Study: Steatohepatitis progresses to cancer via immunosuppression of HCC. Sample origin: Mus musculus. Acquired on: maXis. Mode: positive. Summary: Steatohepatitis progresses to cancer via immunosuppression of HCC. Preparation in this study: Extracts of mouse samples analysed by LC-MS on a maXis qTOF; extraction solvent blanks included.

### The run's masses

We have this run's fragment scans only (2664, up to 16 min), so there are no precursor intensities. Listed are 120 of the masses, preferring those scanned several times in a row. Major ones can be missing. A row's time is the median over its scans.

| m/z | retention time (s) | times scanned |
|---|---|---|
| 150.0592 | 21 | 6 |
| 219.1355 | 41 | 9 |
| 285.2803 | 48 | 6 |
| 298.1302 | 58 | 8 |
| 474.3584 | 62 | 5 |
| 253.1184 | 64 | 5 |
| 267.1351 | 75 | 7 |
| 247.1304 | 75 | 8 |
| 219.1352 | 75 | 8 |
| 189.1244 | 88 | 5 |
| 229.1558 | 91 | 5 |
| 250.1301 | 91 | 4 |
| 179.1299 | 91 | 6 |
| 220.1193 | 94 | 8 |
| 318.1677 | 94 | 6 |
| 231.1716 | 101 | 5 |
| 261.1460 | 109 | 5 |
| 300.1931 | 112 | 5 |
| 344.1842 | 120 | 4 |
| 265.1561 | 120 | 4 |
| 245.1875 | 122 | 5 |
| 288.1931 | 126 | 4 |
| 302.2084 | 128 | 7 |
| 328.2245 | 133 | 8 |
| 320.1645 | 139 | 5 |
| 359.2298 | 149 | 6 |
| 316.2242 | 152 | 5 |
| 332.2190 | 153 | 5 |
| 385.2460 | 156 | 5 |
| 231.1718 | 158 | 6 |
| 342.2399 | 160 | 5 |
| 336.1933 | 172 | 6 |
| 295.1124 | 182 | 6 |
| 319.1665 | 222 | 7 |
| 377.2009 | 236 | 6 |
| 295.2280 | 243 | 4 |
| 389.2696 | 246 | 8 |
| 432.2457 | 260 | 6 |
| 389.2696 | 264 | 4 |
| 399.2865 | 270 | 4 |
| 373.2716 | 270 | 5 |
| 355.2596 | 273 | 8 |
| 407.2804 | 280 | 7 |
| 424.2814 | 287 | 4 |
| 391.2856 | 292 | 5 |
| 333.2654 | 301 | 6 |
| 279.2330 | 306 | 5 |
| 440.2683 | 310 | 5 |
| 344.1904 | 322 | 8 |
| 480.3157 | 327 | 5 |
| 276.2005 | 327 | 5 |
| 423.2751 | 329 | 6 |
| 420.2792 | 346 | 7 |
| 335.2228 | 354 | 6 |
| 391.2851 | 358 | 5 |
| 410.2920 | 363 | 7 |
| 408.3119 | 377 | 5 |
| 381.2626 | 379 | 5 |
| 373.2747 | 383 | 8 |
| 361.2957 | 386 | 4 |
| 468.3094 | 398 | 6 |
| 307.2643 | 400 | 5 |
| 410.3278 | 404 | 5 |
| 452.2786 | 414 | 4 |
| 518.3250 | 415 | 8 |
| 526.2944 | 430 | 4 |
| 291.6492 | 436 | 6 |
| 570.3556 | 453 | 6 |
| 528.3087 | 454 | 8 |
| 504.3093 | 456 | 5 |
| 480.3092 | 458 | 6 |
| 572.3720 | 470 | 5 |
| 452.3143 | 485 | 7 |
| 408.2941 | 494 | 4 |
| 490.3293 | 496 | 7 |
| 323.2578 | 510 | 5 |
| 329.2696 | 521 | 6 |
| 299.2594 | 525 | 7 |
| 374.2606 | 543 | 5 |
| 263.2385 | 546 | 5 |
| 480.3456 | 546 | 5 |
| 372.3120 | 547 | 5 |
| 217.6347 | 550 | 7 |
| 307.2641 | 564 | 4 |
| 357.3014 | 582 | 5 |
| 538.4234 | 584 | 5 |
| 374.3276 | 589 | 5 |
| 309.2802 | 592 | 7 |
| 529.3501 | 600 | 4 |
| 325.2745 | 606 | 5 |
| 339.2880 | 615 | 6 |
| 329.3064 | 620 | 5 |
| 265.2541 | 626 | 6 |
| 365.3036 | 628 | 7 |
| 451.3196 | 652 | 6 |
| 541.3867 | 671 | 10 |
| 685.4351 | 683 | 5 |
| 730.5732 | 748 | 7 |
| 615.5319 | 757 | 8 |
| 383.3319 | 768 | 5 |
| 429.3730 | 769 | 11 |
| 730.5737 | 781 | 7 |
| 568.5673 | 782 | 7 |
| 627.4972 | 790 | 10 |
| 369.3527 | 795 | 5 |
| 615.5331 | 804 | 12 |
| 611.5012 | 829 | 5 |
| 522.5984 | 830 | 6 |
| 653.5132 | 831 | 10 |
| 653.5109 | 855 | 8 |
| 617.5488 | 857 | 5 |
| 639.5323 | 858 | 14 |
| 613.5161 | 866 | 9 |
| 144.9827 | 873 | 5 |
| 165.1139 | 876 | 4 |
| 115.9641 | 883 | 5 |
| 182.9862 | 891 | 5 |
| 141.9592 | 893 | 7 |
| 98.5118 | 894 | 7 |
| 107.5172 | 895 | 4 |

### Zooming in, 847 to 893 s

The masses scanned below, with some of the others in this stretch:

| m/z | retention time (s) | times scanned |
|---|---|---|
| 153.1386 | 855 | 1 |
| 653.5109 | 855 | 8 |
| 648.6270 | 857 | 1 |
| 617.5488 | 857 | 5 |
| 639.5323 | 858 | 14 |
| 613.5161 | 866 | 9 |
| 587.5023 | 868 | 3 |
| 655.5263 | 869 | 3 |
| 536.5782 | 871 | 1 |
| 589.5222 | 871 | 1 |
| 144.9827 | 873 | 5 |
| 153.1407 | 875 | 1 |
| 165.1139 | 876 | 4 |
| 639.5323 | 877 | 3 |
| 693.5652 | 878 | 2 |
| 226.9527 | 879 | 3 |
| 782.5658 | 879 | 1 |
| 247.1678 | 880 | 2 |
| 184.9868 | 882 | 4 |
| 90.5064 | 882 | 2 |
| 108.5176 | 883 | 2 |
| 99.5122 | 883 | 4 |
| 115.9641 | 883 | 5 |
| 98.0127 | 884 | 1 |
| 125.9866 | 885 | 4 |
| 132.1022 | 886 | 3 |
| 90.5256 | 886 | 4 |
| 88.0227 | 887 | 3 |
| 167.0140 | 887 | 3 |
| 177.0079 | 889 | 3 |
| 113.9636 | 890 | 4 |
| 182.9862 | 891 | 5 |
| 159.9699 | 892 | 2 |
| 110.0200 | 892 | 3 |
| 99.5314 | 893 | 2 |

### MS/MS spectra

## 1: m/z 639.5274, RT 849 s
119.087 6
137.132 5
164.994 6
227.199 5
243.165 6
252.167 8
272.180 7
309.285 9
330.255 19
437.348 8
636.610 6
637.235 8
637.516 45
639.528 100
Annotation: Fragments with one fitting formula: 119.087 C9H11+. Formula: undetermined. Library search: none.

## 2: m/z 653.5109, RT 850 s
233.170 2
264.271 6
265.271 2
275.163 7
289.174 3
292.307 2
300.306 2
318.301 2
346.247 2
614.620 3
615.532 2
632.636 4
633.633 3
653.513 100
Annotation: Tentative composition C40H70NaO5+. This ion alone may not settle the call.

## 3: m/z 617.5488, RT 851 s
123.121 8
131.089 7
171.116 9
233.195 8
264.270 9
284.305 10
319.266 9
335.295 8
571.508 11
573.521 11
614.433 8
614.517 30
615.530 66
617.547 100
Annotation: Neutral losses: C2H6O to 571.508. Formula: undetermined. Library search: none.

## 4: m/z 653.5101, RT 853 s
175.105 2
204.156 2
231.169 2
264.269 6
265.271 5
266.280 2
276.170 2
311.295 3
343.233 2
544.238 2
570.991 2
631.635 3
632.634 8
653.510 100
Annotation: Tentative composition C40H70NaO5+. This ion alone may not settle the call.

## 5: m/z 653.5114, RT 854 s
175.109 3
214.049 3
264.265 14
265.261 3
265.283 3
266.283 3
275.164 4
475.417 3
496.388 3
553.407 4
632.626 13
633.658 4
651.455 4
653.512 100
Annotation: Tentative composition C40H70NaO5+. This ion alone may not settle the call.

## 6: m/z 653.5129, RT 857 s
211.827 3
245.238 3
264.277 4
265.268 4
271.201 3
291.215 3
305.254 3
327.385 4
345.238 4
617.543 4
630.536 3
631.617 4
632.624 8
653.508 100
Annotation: Tentative composition C40H70NaO5+. This ion alone may not settle the call.

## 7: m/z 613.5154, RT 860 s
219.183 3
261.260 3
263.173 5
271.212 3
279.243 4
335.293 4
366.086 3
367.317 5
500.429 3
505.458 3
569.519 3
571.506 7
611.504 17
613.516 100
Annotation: Tentative composition C40H69O4+. This scan alone may not settle the call.

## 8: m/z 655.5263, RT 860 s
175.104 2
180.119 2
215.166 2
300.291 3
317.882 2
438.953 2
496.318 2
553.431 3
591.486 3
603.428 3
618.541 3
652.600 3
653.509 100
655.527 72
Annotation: Tentative composition C40H72NaO5+. This scan alone may not settle the call.

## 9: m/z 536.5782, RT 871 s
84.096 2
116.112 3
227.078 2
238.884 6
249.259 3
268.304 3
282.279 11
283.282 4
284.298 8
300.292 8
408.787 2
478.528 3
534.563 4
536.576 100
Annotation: Tentative composition C36H74NO+.

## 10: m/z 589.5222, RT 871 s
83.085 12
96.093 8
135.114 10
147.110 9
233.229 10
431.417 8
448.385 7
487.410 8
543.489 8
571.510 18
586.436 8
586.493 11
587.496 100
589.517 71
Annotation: Tentative composition C38H69O4+. This scan alone may not settle the call.

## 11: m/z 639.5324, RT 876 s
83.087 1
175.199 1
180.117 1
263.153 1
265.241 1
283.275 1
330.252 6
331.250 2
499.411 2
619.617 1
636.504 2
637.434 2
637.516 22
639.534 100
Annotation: Tentative composition C40H72NaO4+. This ion alone may not settle the call.

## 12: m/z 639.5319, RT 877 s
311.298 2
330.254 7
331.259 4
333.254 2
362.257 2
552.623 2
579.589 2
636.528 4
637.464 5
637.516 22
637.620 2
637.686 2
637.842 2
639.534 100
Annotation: Tentative composition C40H72NaO4+. This ion alone may not settle the call.

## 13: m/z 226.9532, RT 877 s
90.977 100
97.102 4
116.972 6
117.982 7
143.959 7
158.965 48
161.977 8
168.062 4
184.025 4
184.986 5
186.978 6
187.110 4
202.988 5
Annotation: Likely salt cluster ion.

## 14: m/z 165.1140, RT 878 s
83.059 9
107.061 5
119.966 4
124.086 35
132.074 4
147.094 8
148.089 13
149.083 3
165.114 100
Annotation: Ion formula C8H13N4+; adduct and structure open. This scan alone may not settle the call.
Annotated peaks:
m/z 107.061 C6H7N2+ (C2H6N2 lost)
m/z 124.086 C6H10N3+ (C2H3N lost)
m/z 149.083 C7H9N4+ (CH4 lost)
m/z 165.114 C8H13N4+ (precursor)

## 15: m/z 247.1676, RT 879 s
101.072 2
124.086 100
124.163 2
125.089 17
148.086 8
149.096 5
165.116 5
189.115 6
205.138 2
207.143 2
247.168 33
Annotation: Ion formula C12H19N6+; adduct and structure open. This scan alone may not settle the call.
Annotated peaks:
m/z 124.086 C6H10N3+ (C6H9N3 lost)
m/z 148.086 C8H10N3+ (C4H9N3 lost)
m/z 189.115 C10H13N4+ (C2H6N2 lost)
m/z 247.168 C12H19N6+ (precursor)

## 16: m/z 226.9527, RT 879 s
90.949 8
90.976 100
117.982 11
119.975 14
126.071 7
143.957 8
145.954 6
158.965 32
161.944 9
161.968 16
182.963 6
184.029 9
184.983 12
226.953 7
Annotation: Likely salt cluster ion.

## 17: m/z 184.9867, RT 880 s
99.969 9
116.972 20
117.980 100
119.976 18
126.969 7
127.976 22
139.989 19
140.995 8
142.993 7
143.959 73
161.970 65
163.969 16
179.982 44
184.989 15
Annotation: Likely inorganic or metal-containing ion.

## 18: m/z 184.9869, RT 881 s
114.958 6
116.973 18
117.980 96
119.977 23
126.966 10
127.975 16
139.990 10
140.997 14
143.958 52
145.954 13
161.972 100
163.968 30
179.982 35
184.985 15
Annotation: Likely inorganic or metal-containing ion.

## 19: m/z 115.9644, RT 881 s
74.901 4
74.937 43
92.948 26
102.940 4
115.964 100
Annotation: Likely inorganic or metal-containing ion.

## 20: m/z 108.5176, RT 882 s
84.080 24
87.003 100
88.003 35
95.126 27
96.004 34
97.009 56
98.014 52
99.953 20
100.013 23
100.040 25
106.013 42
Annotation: Formula: undetermined. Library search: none.

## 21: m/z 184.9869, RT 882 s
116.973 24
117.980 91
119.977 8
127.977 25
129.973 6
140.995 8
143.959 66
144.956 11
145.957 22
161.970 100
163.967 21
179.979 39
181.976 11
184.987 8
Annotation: Likely inorganic or metal-containing ion.

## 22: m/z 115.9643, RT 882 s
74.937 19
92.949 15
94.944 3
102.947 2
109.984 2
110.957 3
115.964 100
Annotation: Likely inorganic or metal-containing ion.

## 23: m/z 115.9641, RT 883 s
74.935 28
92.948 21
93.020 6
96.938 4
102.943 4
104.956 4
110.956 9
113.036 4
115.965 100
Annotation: Likely inorganic or metal-containing ion.

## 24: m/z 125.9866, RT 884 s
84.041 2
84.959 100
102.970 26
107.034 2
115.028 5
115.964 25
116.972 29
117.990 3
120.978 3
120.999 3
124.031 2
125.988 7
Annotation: Likely inorganic or metal-containing ion.

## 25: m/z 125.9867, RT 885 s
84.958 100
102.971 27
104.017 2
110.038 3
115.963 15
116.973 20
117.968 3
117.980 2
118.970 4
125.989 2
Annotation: Likely inorganic or metal-containing ion.

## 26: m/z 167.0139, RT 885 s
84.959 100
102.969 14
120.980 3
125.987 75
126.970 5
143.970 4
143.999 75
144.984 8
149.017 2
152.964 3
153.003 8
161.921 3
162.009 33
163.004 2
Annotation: Probably not a sample metabolite as such: manganese adduct ion, MnC6H10NO+.

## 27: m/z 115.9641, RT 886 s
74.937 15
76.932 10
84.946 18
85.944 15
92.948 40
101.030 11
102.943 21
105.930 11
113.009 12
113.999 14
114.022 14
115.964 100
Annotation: Likely inorganic or metal-containing ion. This scan alone may not settle the call.

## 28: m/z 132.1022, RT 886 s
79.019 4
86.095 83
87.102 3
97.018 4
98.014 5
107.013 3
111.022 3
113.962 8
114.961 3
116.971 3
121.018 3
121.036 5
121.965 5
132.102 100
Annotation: Ion formula C6H14NO2+; adduct and structure open. This scan alone may not settle the call.

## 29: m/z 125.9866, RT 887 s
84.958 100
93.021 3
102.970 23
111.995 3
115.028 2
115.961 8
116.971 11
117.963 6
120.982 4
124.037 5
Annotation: Likely inorganic or metal-containing ion.

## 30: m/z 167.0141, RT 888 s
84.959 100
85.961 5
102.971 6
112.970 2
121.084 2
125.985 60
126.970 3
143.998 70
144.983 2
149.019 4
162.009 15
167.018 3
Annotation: Likely inorganic or metal-containing ion.

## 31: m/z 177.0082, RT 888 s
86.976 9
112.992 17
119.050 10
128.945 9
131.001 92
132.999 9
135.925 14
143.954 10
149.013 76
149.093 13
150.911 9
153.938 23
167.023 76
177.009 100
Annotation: Likely metal adduct ion. This scan alone may not settle the call.

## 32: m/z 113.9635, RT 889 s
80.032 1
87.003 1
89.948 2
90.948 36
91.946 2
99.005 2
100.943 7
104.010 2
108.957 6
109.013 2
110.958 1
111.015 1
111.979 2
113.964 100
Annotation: Likely inorganic or metal-containing ion.

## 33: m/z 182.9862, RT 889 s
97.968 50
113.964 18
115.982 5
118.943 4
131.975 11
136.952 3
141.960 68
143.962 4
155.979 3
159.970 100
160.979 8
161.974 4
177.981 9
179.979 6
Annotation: Likely inorganic or metal-containing ion.

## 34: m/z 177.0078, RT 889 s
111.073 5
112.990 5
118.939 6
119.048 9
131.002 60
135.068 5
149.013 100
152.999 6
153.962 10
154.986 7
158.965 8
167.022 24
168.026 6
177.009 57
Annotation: Likely metal adduct ion.

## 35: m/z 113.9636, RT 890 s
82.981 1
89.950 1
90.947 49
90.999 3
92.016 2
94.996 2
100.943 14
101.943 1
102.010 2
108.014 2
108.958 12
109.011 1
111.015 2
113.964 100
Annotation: Likely inorganic or metal-containing ion.

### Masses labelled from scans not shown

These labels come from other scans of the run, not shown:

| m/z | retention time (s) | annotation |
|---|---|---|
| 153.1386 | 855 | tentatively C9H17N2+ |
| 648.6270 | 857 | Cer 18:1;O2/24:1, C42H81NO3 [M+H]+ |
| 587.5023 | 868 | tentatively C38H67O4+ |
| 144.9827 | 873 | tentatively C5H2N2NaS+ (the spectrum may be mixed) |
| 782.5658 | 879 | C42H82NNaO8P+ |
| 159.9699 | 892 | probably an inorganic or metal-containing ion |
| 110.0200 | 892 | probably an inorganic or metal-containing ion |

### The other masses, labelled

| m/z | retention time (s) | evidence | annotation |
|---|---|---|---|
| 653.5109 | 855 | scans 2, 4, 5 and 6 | tentatively C40H70NaO5+ |
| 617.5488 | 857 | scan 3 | unlabelled |
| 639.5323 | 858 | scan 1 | unlabelled |
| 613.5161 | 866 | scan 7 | tentatively C40H69O4+ |
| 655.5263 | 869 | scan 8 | tentatively C40H72NaO5+ |
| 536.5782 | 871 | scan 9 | tentatively C36H74NO+ |
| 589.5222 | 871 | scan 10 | tentatively C38H69O4+ |
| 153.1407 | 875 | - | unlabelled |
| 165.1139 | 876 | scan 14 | probably C8H13N4+ |
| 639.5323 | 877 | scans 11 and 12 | tentatively C40H72NaO4+ |
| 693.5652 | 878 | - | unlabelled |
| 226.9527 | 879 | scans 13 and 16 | probably a salt cluster ion |
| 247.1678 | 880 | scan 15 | probably C12H19N6+ |
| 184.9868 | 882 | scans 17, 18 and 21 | probably an inorganic or metal-containing ion |
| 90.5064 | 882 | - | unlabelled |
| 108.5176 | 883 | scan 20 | unlabelled |
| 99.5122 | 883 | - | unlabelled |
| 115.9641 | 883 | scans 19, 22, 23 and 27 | probably an inorganic or metal-containing ion |
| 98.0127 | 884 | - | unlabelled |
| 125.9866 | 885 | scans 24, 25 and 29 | probably an inorganic or metal-containing ion |
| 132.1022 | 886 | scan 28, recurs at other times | probably C6H14NO2+ (perhaps background, or a peak's tail) |
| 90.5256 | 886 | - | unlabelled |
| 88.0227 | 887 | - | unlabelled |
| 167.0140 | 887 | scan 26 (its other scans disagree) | probably a manganese adduct ion |
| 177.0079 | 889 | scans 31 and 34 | probably a metal adduct ion |
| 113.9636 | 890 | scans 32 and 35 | probably an inorganic or metal-containing ion |
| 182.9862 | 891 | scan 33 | probably an inorganic or metal-containing ion |
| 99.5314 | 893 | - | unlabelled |